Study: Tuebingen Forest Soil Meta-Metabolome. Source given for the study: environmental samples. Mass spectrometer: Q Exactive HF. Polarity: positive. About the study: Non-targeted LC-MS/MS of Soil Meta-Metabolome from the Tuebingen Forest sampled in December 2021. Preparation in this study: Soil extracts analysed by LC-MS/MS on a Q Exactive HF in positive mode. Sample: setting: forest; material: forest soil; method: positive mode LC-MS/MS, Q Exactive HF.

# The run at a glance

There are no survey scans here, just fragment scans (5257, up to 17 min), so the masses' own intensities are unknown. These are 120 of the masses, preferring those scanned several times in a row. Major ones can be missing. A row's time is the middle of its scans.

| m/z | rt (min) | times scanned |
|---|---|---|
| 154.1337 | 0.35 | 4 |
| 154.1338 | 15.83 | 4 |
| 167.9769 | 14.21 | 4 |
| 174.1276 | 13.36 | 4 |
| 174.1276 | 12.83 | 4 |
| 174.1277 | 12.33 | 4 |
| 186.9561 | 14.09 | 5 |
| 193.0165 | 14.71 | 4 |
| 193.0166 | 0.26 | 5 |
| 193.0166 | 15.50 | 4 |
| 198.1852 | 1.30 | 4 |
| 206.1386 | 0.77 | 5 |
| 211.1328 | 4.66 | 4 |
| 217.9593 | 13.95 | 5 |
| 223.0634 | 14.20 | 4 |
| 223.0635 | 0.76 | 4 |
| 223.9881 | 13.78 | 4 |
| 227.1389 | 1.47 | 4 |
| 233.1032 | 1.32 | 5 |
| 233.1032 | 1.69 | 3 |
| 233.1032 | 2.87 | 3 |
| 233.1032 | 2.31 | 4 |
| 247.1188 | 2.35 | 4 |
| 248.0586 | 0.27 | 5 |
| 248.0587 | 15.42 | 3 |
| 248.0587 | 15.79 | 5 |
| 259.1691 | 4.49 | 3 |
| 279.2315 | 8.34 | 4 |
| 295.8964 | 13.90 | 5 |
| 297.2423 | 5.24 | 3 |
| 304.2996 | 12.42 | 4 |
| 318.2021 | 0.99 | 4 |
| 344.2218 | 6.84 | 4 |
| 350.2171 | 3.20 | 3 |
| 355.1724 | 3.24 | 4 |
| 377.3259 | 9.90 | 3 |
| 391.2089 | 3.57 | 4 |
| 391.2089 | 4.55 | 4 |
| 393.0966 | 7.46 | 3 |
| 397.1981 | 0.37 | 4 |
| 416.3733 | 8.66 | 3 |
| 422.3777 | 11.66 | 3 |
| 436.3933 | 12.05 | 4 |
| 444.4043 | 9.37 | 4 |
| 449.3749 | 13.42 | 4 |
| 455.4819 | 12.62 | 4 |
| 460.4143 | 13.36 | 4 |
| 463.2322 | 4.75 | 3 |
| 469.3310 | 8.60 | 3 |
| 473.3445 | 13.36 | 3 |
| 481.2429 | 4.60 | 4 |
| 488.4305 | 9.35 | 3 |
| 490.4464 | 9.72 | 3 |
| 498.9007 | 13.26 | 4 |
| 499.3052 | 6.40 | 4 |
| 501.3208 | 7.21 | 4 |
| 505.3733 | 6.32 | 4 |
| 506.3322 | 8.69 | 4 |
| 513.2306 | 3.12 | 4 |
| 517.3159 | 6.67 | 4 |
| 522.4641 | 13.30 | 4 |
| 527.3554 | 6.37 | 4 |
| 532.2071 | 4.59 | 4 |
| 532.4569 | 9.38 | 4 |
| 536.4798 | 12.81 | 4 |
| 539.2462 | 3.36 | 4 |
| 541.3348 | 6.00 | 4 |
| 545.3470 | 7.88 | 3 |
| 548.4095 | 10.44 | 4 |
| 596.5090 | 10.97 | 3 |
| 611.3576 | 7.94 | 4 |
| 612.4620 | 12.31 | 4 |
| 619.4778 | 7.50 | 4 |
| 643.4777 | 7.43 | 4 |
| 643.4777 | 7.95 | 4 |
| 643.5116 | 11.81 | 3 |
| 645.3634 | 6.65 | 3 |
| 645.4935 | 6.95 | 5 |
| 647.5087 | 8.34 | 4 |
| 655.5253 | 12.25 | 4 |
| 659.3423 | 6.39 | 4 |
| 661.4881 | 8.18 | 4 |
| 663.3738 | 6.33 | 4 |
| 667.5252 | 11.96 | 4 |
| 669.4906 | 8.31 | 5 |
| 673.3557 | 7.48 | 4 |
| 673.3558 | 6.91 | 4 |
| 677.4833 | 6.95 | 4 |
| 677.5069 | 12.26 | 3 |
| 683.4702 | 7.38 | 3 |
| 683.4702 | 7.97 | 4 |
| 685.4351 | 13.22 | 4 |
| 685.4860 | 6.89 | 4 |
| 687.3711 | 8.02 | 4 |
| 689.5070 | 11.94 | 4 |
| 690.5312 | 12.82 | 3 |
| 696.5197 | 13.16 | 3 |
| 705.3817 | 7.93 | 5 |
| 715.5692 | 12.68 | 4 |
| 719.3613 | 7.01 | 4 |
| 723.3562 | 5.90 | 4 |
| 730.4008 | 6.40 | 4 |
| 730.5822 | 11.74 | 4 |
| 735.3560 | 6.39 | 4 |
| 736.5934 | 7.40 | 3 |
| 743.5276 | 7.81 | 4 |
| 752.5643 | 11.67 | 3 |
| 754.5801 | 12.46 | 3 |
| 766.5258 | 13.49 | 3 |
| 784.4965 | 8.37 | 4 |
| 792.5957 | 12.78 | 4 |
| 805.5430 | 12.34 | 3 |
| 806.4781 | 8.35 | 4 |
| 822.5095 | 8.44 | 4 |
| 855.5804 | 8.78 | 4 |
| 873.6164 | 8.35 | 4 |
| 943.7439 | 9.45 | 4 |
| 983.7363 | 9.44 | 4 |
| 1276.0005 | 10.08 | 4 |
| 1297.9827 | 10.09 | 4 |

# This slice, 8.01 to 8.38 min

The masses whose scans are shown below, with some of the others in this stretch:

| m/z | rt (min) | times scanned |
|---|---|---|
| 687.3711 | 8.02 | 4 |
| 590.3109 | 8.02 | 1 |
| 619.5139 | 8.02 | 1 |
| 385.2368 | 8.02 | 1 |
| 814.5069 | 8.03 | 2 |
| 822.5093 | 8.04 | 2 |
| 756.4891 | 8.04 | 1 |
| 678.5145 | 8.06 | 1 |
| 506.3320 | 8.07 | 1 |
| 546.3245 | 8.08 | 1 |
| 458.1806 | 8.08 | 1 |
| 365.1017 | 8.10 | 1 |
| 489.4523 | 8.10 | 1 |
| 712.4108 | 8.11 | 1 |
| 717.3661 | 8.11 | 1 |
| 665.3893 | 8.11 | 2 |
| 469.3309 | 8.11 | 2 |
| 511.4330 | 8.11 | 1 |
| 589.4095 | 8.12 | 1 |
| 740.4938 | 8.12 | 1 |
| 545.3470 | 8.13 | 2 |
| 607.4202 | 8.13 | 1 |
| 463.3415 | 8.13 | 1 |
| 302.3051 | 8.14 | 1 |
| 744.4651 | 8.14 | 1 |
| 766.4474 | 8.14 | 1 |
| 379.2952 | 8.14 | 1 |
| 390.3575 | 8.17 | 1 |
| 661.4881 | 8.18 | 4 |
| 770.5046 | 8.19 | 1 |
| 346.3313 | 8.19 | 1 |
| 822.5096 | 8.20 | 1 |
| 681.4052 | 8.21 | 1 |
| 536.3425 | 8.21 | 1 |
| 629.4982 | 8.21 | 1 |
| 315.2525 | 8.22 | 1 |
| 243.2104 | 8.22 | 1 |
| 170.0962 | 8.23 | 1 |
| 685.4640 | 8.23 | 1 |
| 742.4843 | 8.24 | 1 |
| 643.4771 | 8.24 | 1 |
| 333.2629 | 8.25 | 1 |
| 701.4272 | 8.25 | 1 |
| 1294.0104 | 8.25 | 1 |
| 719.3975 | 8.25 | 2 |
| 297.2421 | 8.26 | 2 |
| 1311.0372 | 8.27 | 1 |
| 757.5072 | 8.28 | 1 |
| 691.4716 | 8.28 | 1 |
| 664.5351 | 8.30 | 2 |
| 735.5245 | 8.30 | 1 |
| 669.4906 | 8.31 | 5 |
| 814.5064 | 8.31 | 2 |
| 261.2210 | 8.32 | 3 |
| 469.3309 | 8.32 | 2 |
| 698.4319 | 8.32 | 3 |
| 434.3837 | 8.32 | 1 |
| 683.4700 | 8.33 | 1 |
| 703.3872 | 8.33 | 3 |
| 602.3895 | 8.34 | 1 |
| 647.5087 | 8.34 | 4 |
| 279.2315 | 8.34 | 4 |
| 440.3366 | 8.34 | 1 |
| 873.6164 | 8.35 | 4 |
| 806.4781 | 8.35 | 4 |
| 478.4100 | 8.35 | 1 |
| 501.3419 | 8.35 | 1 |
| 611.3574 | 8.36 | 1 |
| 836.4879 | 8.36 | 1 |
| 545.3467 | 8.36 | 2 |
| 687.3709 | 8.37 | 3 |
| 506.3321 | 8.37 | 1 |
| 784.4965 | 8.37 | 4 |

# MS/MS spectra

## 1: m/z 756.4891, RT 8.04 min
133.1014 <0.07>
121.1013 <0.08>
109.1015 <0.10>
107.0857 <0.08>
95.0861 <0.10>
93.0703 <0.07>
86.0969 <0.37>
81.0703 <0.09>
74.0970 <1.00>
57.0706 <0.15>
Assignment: Fragments with one fitting formula: 109.1015 C8H13+, 107.0857 C8H11+, 95.0861 C7H11+, 93.0703 C7H9+, 86.0969 C5H12N+, 81.0703 C6H9+. No formula scored well. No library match.

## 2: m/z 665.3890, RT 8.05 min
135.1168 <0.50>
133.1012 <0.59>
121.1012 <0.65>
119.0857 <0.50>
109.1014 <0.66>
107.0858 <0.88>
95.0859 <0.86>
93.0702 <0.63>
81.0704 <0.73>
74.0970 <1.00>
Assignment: Ion formula C36H57O11+; adduct and structure open. Likely class: Prenol lipids.
Peak assignments:
  m/z 81.0704 C6H9+
  m/z 93.0702 C7H9+
  m/z 95.0859 C7H11+
  m/z 107.0858 C8H11+
  m/z 109.1014 C8H13+
  m/z 119.0857 C9H11+

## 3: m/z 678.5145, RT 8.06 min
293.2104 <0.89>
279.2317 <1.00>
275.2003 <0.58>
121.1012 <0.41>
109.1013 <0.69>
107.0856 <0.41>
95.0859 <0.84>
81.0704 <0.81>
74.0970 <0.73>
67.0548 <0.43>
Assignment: Fragments with one fitting formula: 109.1013 C8H13+, 107.0856 C8H11+, 95.0859 C7H11+, 81.0704 C6H9+, 74.0970 C4H12N+. No formula scored well. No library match.

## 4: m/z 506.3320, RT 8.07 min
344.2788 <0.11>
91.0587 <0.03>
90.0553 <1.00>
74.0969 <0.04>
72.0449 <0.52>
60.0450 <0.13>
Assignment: Neutral losses: C6H10O5 to 344.2788. Fragments with one fitting formula: 90.0553 C3H8NO2+, 72.0449 C3H6NO+. No formula scored well. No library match.

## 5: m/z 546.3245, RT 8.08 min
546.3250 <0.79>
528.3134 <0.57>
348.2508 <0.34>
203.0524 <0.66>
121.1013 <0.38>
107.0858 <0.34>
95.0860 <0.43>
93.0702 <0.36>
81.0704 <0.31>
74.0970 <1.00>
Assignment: Formula candidates: C31H48NO5S+ 0.50; C25H49NNaO10+ 0.50. Assuming C31H48NO5S+: peaks explained: 528.3134 C31H46NO4S+, 203.0524 C12H11OS+, 107.0858 C8H11+, 95.0860 C7H11+, 93.0702 C7H9+, 81.0704 C6H9+, 74.0970 C4H12N+. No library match.

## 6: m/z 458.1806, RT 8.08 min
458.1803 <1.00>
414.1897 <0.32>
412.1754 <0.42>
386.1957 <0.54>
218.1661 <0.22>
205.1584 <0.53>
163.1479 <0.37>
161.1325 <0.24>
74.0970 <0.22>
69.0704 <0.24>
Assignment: Tentative composition C24H28NO8+.
Peak assignments:
  m/z 69.0704 C5H9+
  m/z 74.0970 C4H12N+
  m/z 161.1325 C12H17+
  m/z 163.1479 C12H19+
  m/z 205.1584 C14H21O+
  m/z 218.1661 C15H22O+•
  m/z 386.1957 C22H28NO5+ (C2O3 lost)
  m/z 412.1754 C23H26NO6+ (CH2O2 lost)
  m/z 458.1803 C24H28NO8+ (precursor)

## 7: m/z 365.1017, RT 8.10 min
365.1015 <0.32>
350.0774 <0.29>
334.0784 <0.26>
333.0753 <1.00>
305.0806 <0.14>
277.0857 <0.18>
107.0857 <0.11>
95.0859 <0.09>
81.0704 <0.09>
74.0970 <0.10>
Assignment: Likely formula C21H16O6 ([M+H]+, ion C21H17O6+).
Structure candidates for C21H16O6 [M+H]+, most likely first:
  COC(=O)c1ccc2cc3c(c(O)c2c1C)C(=O)c1c(O)cc(O)cc1C3 (in silico) (0.08)
  Resomycin B, COC(=O)C1=C(C)CCc2c1cc1c(c2O)C(=O)c2c(O)cccc2C1=O (0.04)
  other (0.88)
Peak assignments:
  m/z 81.0704 C6H9+
  m/z 277.0857 C18H13O3+ (C3H4O3 lost)
  m/z 305.0806 C19H13O4+ (C2H4O2 lost)
  m/z 333.0753 C20H13O5+ (CH4O lost)
  m/z 365.1015 C21H17O6+ (precursor)

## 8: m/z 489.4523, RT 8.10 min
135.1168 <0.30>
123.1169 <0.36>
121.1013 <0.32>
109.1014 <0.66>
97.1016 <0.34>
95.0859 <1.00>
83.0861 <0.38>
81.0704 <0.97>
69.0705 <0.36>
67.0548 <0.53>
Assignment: Likely formula C29H60O5 ([M+H]+, ion C29H61O5+).
Peak assignments:
  m/z 67.0548 C5H7+
  m/z 69.0705 C5H9+
  m/z 81.0704 C6H9+
  m/z 83.0861 C6H11+
  m/z 95.0859 C7H11+
  m/z 97.1016 C7H13+
  m/z 109.1014 C8H13+

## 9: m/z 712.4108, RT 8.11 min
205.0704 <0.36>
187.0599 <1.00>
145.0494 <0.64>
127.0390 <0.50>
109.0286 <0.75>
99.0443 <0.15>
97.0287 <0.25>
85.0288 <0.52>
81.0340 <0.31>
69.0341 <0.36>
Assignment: Likely formula C33H58O15 ([M+NH4]+, ion C33H62NO15+).
Peak assignments:
  m/z 69.0341 C4H5O+
  m/z 81.0340 C5H5O+
  m/z 85.0288 C4H5O2+
  m/z 97.0287 C5H5O2+
  m/z 99.0443 C5H7O2+
  m/z 109.0286 C6H5O2+
  m/z 127.0390 C6H7O3+
  m/z 145.0494 C6H9O4+
  m/z 187.0599 C8H11O5+
  m/z 205.0704 C8H13O6+

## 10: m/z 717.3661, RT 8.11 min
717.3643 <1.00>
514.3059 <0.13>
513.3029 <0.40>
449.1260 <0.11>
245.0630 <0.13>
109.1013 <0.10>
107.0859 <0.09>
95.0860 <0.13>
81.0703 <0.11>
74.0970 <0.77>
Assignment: Comes out with scan 9, and the two masses fit one molecule, C33H58O15, as [M+NH4]+ there and [M+Na]+ here. That would make the ion C33H58NaO15+.
Peak assignments:
  m/z 81.0703 C6H9+
  m/z 95.0860 C7H11+
  m/z 107.0859 C8H11+
  m/z 109.1013 C8H13+
  m/z 245.0630 C8H14NaO7+
  m/z 449.1260 C16H26NaO13+
  m/z 513.3029 C25H46NaO9+
  m/z 717.3643 C33H58NaO15+ (precursor)

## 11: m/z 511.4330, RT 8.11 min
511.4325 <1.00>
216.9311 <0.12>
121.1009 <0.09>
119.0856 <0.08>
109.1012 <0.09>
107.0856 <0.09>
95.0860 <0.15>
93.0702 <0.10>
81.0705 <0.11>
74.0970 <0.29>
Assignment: Appears at about the same time as scan 8, and together they fit one molecule, C29H60O5, as [M+H]+ there and [M+Na]+ here. That would make the ion C29H60NaO5+.
Peak assignments:
  m/z 81.0705 C6H9+
  m/z 93.0702 C7H9+
  m/z 95.0860 C7H11+
  m/z 107.0856 C8H11+
  m/z 109.1012 C8H13+
  m/z 119.0856 C9H11+
  m/z 511.4325 C29H60NaO5+ (precursor)

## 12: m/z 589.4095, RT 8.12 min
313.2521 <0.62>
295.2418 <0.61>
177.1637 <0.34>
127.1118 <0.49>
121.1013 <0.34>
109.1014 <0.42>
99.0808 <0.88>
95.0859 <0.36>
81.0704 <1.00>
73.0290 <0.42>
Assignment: Likely formula C35H56O7 ([M+H]+, ion C35H57O7+).
Peak assignments:
  m/z 73.0290 C3H5O2+
  m/z 81.0704 C6H9+
  m/z 95.0859 C7H11+
  m/z 99.0808 C6H11O+
  m/z 109.1014 C8H13+
  m/z 127.1118 C8H15O+
  m/z 177.1637 C13H21+
  m/z 295.2418 C22H31+
  m/z 313.2521 C22H33O+

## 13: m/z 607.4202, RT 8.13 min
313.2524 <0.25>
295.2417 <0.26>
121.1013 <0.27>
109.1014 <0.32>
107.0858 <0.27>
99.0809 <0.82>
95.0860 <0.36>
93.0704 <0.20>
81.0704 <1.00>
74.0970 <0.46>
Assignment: Tentative composition C35H59O8+.
Peak assignments:
  m/z 81.0704 C6H9+
  m/z 93.0704 C7H9+
  m/z 95.0860 C7H11+
  m/z 99.0809 C6H11O+
  m/z 107.0858 C8H11+
  m/z 109.1014 C8H13+
  m/z 295.2417 C22H31+
  m/z 313.2524 C22H33O+

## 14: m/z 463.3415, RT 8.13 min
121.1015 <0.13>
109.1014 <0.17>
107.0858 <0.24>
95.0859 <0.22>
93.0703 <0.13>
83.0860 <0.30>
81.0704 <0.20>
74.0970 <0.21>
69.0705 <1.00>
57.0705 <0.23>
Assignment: Ion formula C28H47O5+; adduct and structure open.
Peak assignments:
  m/z 57.0705 C4H9+
  m/z 69.0705 C5H9+
  m/z 81.0704 C6H9+
  m/z 83.0860 C6H11+
  m/z 93.0703 C7H9+
  m/z 95.0859 C7H11+
  m/z 107.0858 C8H11+
  m/z 109.1014 C8H13+

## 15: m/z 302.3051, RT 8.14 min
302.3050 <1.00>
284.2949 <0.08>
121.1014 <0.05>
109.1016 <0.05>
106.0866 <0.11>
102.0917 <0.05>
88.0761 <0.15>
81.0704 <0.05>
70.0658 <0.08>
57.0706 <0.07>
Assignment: Ion formula C18H40NO2+; adduct and structure open.
Peak assignments:
  m/z 57.0706 C4H9+
  m/z 81.0704 C6H9+
  m/z 109.1016 C8H13+
  m/z 284.2949 C18H38NO+ (H2O lost)
  m/z 302.3050 C18H40NO2+ (precursor)

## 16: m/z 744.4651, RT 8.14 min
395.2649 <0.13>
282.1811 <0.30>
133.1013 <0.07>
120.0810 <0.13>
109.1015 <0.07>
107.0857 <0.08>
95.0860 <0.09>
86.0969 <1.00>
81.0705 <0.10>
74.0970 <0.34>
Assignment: Fragments with one fitting formula: 120.0810 C8H10N+, 109.1015 C8H13+, 107.0857 C8H11+, 95.0860 C7H11+, 86.0969 C5H12N+. No formula scored well. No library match.

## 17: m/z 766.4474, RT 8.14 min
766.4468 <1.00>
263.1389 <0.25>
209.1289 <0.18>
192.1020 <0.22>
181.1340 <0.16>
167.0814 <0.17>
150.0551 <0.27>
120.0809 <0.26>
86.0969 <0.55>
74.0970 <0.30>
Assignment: Fragments with one fitting formula: 167.0814 C8H11N2O2+, 120.0809 C8H10N+, 86.0969 C5H12N+. No formula scored well. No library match.

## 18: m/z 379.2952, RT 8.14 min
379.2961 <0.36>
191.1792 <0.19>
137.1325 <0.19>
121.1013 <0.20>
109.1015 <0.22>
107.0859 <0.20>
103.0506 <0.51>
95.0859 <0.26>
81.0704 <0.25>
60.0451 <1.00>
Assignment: Tentative composition C22H39N2O3+.
Peak assignments:
  m/z 60.0451 C2H6NO+
  m/z 81.0704 C6H9+
  m/z 95.0859 C7H11+
  m/z 103.0506 C3H7N2O2+
  m/z 107.0859 C8H11+
  m/z 109.1015 C8H13+
  m/z 137.1325 C10H17+
  m/z 191.1792 C14H23+
  m/z 379.2961 C22H39N2O3+ (precursor)

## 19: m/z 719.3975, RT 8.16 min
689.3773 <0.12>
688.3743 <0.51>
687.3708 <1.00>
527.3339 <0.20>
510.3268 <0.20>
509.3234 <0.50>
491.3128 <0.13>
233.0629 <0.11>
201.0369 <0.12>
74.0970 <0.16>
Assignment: Tentative composition C37H60NaO12+.
Peak assignments:
  m/z 201.0369 C6H10NaO6+
  m/z 233.0629 C7H14NaO7+
  m/z 491.3128 C30H44NaO4+
  m/z 509.3234 C30H46NaO5+
  m/z 527.3339 C30H48NaO6+
  m/z 687.3708 C36H56NaO11+ (CH4O lost)

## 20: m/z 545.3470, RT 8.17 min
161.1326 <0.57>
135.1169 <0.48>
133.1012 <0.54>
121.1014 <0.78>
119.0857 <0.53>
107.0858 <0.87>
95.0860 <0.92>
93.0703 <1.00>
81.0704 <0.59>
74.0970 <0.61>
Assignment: Ion formula C32H49O7+; adduct and structure open.
Peak assignments:
  m/z 81.0704 C6H9+
  m/z 93.0703 C7H9+
  m/z 95.0860 C7H11+
  m/z 107.0858 C8H11+
  m/z 119.0857 C9H11+
  m/z 161.1326 C12H17+

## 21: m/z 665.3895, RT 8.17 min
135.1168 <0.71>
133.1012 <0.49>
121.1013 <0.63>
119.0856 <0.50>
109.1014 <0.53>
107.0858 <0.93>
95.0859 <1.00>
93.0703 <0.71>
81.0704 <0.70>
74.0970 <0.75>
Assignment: Ion formula C36H57O11+; adduct and structure open.
Peak assignments:
  m/z 81.0704 C6H9+
  m/z 93.0703 C7H9+
  m/z 95.0859 C7H11+
  m/z 107.0858 C8H11+
  m/z 109.1014 C8H13+
  m/z 119.0856 C9H11+

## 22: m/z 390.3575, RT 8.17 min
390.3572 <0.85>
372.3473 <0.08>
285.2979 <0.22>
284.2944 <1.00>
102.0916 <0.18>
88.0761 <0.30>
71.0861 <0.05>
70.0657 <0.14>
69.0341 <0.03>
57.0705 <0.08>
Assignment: Likely formula C22H47NO4 ([M+H]+, ion C22H48NO4+).
Structure candidates for C22H47NO4 [M+H]+, most likely first:
  CCCCCCCCCCCCCCN(CCO)CCOCCOCCO (in silico) (0.13)
  other (0.87)
Peak assignments:
  m/z 57.0705 C4H9+
  m/z 70.0657 C4H8N+
  m/z 71.0861 C5H11+
  m/z 88.0761 C4H10NO+
  m/z 102.0916 C5H12NO+
  m/z 284.2944 C18H38NO+
  m/z 372.3473 C22H46NO3+ (H2O lost)
  m/z 390.3572 C22H48NO4+ (precursor)

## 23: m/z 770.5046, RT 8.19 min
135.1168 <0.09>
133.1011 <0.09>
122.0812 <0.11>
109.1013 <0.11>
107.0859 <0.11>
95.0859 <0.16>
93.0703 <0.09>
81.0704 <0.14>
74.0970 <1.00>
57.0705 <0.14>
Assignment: Tentative composition C41H72NO12+.
Peak assignments:
  m/z 57.0705 C4H9+
  m/z 74.0970 C4H12N+
  m/z 81.0704 C6H9+
  m/z 93.0703 C7H9+
  m/z 95.0859 C7H11+
  m/z 107.0859 C8H11+
  m/z 109.1013 C8H13+
  m/z 122.0812 C4H12NO3+

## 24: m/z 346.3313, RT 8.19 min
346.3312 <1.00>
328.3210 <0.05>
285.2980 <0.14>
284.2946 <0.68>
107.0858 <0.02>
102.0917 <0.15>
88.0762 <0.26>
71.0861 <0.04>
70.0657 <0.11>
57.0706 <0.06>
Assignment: [M+H]+ of C20H43NO3; a weak lead is 2-[2-(2-hydroxyethoxy)ethyl-tetradecylamino]ethanol, CCCCCCCCCCCCCCN(CCO)CCOCCO or something close to it.
Peak assignments:
  m/z 57.0706 C4H9+
  m/z 70.0657 C4H8N+
  m/z 71.0861 C5H11+
  m/z 88.0762 C4H10NO+
  m/z 102.0917 C5H12NO+
  m/z 284.2946 C18H38NO+ (C2H6O2 lost)
  m/z 328.3210 C20H42NO2+ (H2O lost)
  m/z 346.3312 C20H44NO3+ (precursor)

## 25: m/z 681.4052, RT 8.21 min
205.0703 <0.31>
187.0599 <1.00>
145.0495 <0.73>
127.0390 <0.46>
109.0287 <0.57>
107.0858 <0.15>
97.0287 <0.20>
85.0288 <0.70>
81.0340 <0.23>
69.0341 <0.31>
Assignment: Tentative composition C33H61O14+.
Structure candidates for C33H60O14 [M+H]+, most likely first:
  CCCCCCCCC=CCCCCCCCC(=O)OC1(O)C(O)C(COC2OC(CO)C(O)C(O)C2O)OC(OCCC)C1(O)O (0.09)
  COC(=O)CCCCCCCCCCCCCCCC(C)OC1OC(COC(C)=O)C(O)C(O)C1OC1OC(CO)C(O)C(O)C1O (0.07)
  CCCCCCCCC=CCCCCCCCC(=O)OCC1(OC2OC(CO)C(O)C(O)C2O)OC(CO)C(O)C1OCC(O)CO (0.04)
  other (0.80)
Peak assignments:
  m/z 69.0341 C4H5O+
  m/z 81.0340 C5H5O+
  m/z 85.0288 C4H5O2+
  m/z 97.0287 C5H5O2+
  m/z 107.0858 C8H11+
  m/z 109.0287 C6H5O2+
  m/z 127.0390 C6H7O3+
  m/z 145.0495 C6H9O4+
  m/z 187.0599 C8H11O5+
  m/z 205.0703 C8H13O6+

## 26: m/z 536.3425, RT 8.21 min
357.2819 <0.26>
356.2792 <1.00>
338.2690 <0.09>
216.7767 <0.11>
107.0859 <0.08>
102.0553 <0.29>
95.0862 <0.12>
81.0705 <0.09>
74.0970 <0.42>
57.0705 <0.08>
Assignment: Neutral losses: C6H12O6 to 356.2792. Fragments with one fitting formula: 107.0859 C8H11+, 102.0553 C4H8NO2+. No formula scored well. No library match.

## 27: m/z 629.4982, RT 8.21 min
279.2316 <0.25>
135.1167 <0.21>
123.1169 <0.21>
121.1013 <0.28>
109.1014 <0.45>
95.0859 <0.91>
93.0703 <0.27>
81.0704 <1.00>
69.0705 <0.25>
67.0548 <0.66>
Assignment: Ion formula C36H69O8+; adduct and structure open.
Peak assignments:
  m/z 67.0548 C5H7+
  m/z 69.0705 C5H9+
  m/z 81.0704 C6H9+
  m/z 93.0703 C7H9+
  m/z 95.0859 C7H11+
  m/z 109.1014 C8H13+
  m/z 279.2316 C18H31O2+

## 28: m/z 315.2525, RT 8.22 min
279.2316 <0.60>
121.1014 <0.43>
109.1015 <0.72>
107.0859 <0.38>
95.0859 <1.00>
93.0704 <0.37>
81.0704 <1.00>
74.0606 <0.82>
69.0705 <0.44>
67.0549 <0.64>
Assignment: Likely formula C18H34O4 ([M+H]+, ion C18H35O4+).
Structure candidates for C18H34O4 [M+H]+, most likely first:
  18-hydroxy-(9,10)-epoxy-octadecanoate, O=C(O)CCCCCCCC1OC1CCCCCCCCO (0.10)
  other (0.90)
Peak assignments:
  m/z 67.0549 C5H7+
  m/z 69.0705 C5H9+
  m/z 81.0704 C6H9+
  m/z 93.0704 C7H9+
  m/z 95.0859 C7H11+
  m/z 107.0859 C8H11+
  m/z 109.1015 C8H13+
  m/z 279.2316 C18H31O2+ (2 H2O lost)

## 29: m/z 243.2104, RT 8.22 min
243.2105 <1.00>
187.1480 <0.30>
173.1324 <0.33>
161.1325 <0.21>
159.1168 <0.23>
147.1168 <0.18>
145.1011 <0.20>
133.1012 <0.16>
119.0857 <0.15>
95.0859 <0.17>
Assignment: Ion formula C18H27+; adduct and structure open.
Peak assignments:
  m/z 95.0859 C7H11+
  m/z 119.0857 C9H11+
  m/z 161.1325 C12H17+ (C6H10 lost)
  m/z 173.1324 C13H17+ (C5H10 lost)
  m/z 187.1480 C14H19+ (C4H8 lost)
  m/z 243.2105 C18H27+ (precursor)

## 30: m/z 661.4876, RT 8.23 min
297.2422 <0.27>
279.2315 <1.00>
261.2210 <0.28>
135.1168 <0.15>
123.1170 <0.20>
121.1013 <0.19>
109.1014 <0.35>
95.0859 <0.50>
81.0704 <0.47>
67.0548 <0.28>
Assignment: Formula candidates: C36H69O10+ 0.80. If right, neutral C36H68O10, [M+H]+. Assuming C36H69O10+: fragment formulas: 297.2422 C18H33O3+, 279.2315 C18H31O2+, 261.2210 C18H29O+, 109.1014 C8H13+, 95.0859 C7H11+, 81.0704 C6H9+, 67.0548 C5H7+. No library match.

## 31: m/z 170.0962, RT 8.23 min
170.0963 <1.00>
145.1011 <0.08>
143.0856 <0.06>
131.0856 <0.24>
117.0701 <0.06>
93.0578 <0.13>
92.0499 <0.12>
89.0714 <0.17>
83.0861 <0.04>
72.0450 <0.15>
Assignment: Ion formula C12H12N+; adduct and structure open.
Peak assignments:
  m/z 92.0499 C6H6N+ (C6H6 lost)
  m/z 93.0578 C6H7N+•
  m/z 117.0701 C9H9+ (C3H3N lost)
  m/z 143.0856 C11H11+ (HCN lost)
  m/z 170.0963 C12H12N+ (precursor)

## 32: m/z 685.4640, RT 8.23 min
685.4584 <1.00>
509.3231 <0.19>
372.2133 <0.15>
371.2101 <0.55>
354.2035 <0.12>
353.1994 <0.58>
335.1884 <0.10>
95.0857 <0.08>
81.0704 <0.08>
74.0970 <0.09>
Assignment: Fragments with one fitting formula: 95.0857 C7H11+, 81.0704 C6H9+. No formula scored well. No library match.

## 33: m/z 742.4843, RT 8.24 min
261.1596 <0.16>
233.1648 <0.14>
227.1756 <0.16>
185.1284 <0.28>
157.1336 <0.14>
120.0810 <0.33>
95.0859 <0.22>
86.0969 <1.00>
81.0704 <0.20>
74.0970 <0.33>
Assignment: Fragments with one fitting formula: 157.1336 C8H17N2O+, 120.0810 C8H10N+, 95.0859 C7H11+, 86.0969 C5H12N+, 81.0704 C6H9+, 74.0970 C4H12N+. Formula candidates: C38H68N3O11+ 0.17. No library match.

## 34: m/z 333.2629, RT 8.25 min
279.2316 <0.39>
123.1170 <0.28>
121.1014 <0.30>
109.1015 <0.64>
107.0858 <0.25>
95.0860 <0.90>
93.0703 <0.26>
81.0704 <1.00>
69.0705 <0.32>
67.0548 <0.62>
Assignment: Likely formula C18H36O5 ([M+H]+, ion C18H37O5+).
Structure candidates for C18H36O5 [M+H]+, most likely first:
  CCCCCC(O)C(O)CC(O)CCCCCCCCC(=O)O (in silico) (0.05)
  9,10,13-trihydroxystearic acid, CCCCCC(O)CCC(O)C(O)CCCCCCCC(=O)O (0.04)
  9,12,13-trihydroxyoctadecanoic acid, CCCCCC(O)C(O)CCC(O)CCCCCCCC(=O)O (in silico) (0.03)
  other (0.88)
Peak assignments:
  m/z 67.0548 C5H7+
  m/z 69.0705 C5H9+
  m/z 81.0704 C6H9+
  m/z 93.0703 C7H9+
  m/z 95.0860 C7H11+
  m/z 107.0858 C8H11+
  m/z 109.1015 C8H13+
  m/z 279.2316 C18H31O2+ (3 H2O lost)

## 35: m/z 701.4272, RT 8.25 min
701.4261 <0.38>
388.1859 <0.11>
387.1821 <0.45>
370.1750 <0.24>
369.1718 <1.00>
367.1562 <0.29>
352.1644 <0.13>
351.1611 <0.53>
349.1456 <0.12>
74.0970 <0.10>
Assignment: No formula scored well. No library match.

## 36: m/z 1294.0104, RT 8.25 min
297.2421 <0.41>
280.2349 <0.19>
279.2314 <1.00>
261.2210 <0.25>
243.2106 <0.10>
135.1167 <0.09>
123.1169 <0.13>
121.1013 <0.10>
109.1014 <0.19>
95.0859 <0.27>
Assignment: Likely formula C36H70O9 ([2M+H]+, ion C72H141O18+). This ion alone may not settle the call.
Peak assignments:
  m/z 95.0859 C7H11+
  m/z 109.1014 C8H13+
  m/z 243.2106 C18H27+
  m/z 261.2210 C18H29O+
  m/z 279.2314 C18H31O2+
  m/z 297.2421 C18H33O3+

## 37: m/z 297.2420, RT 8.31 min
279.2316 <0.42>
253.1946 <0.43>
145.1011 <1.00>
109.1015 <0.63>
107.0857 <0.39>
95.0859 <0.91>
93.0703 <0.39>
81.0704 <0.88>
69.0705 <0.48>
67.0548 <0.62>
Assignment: Appears at about the same time as scan 28, and the two masses fit one molecule, C18H34O4, as [M+H]+ there and [M+H-H2O]+ here. That would make the ion C18H33O3+.
Peak assignments:
  m/z 67.0548 C5H7+
  m/z 69.0705 C5H9+
  m/z 81.0704 C6H9+
  m/z 93.0703 C7H9+
  m/z 95.0859 C7H11+
  m/z 107.0857 C8H11+
  m/z 109.1015 C8H13+
  m/z 279.2316 C18H31O2+ (H2O lost)

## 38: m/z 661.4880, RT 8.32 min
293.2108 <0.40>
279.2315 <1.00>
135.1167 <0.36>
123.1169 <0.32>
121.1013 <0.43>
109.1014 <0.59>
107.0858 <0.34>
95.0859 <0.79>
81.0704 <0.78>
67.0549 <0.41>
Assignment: Fragments with one fitting formula: 109.1014 C8H13+, 107.0858 C8H11+, 95.0859 C7H11+, 81.0704 C6H9+. No formula scored well. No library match.

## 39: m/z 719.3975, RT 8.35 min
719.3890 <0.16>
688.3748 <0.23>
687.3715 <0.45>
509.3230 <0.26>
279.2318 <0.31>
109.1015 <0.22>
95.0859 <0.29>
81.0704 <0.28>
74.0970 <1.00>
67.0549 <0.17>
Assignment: Tentative composition C37H60NaO12+. This scan alone may not settle the call.
Peak assignments:
  m/z 67.0549 C5H7+
  m/z 81.0704 C6H9+
  m/z 95.0859 C7H11+
  m/z 109.1015 C8H13+
  m/z 279.2318 C18H31O2+
  m/z 509.3230 C30H46NaO5+
  m/z 687.3715 C36H56NaO11+ (CH4O lost)

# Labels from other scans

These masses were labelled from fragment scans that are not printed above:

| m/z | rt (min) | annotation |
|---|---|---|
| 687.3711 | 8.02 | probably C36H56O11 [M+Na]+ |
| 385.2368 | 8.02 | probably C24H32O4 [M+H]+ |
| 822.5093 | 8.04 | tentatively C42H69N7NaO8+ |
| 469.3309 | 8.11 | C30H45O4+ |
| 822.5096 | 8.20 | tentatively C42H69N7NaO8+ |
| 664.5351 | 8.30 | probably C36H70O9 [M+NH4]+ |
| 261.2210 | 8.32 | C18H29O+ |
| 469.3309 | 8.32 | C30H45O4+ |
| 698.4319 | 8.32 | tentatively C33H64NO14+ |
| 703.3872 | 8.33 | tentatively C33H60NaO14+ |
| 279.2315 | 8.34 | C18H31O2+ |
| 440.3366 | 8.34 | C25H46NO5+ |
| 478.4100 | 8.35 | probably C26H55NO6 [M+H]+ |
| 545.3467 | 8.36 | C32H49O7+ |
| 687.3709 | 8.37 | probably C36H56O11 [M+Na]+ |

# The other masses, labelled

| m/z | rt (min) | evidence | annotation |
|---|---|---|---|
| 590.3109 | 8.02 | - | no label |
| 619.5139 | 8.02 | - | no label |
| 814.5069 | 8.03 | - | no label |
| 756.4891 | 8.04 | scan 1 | no label |
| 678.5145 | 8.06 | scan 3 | no label |
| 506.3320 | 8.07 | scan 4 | no label |
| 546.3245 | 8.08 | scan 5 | no label |
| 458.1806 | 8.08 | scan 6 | tentatively C24H28NO8+ |
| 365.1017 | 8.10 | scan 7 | probably C21H16O6 [M+H]+ |
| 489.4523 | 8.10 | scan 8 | probably C29H60O5 [M+H]+ |
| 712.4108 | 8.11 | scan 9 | probably C33H58O15 [M+NH4]+ |
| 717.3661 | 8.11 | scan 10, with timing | probably [M+Na]+ of the molecule that gives 712.4108 (C33H58O15) |
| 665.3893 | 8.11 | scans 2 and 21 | C36H57O11+ |
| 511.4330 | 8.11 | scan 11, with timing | probably [M+Na]+ of the molecule that gives 489.4523 (C29H60O5) |
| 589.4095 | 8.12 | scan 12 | probably C35H56O7 [M+H]+ |
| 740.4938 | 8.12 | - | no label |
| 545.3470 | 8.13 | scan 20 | C32H49O7+ |
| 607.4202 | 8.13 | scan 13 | tentatively C35H59O8+ |
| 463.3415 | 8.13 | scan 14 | C28H47O5+ |
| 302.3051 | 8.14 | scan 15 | C18H40NO2+ |
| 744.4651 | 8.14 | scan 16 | no label |
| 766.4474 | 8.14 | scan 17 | no label |
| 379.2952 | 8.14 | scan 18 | tentatively C22H39N2O3+ |
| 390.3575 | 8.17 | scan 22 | probably C22H47NO4 [M+H]+ |
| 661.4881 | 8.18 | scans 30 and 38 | no label |
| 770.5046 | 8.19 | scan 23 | tentatively C41H72NO12+ |
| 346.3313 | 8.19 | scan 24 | tentatively 2-[2-(2-hydroxyethoxy)ethyl-tetradecylamino]ethanol or an isomer, C20H43NO3 [M+H]+, usually a lab contaminant |
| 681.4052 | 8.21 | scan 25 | tentatively C33H61O14+ |
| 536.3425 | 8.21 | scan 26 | no label |
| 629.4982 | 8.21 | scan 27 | C36H69O8+ |
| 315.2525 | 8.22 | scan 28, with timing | probably [M+H-H2O]+ of the molecule that gives 333.2629 (C18H36O5) |
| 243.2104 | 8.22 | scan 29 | C18H27+ |
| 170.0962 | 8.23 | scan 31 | C12H12N+ |
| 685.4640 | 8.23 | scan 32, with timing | probably [M+K]+ of the molecule that gives 664.5351 (C36H70O9) |
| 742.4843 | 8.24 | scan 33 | no label |
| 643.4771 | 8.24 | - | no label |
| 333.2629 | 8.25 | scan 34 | probably C18H36O5 [M+H]+ |
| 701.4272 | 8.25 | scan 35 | no label |
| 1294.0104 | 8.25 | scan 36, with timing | probably [2M+H]+ of the molecule that gives 664.5351 (C36H70O9) |
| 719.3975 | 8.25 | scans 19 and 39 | tentatively C37H60NaO12+ |
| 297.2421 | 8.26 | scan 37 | C18H33O3+ |
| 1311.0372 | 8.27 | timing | probably [2M+NH4]+ of the molecule that gives 664.5351 (C36H70O9) |
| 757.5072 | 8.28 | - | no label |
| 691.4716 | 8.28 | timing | probably [M+2Na-H]+ of the molecule that gives 664.5351 (C36H70O9) |
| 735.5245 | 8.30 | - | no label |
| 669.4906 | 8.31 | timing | probably [M+Na]+ of the molecule that gives 664.5351 (C36H70O9) |
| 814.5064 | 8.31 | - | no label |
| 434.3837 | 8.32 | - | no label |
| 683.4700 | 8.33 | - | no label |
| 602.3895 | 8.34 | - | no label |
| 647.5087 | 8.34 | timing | probably [M+H]+ of the molecule that gives 664.5351 (C36H70O9) |
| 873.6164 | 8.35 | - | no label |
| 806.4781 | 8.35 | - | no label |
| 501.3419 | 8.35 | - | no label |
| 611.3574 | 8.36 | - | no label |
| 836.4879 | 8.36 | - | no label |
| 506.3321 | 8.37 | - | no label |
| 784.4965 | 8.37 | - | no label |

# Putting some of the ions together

- At 8.10 min, 2 masses probably come from one molecule, C29H60O5: 489.4523 [M+H]+ and 511.4330 [M+Na]+.
- At 8.11 min, 2 masses probably come from one molecule, C33H58O15: 712.4108 [M+NH4]+ and 717.3661 [M+Na]+.
- At 8.25 min, 2 masses probably come from one molecule, C18H36O5: 333.2629 [M+H]+ and 315.2525 [M+H-H2O]+.
- At 8.30 min, 7 masses probably come from one molecule, C36H70O9: 664.5351 [M+NH4]+, 647.5087 [M+H]+, 669.4906 [M+Na]+, 685.4640 [M+K]+, 691.4716 [M+2Na-H]+, 1294.0104 [2M+H]+ and 1311.0372 [2M+NH4]+.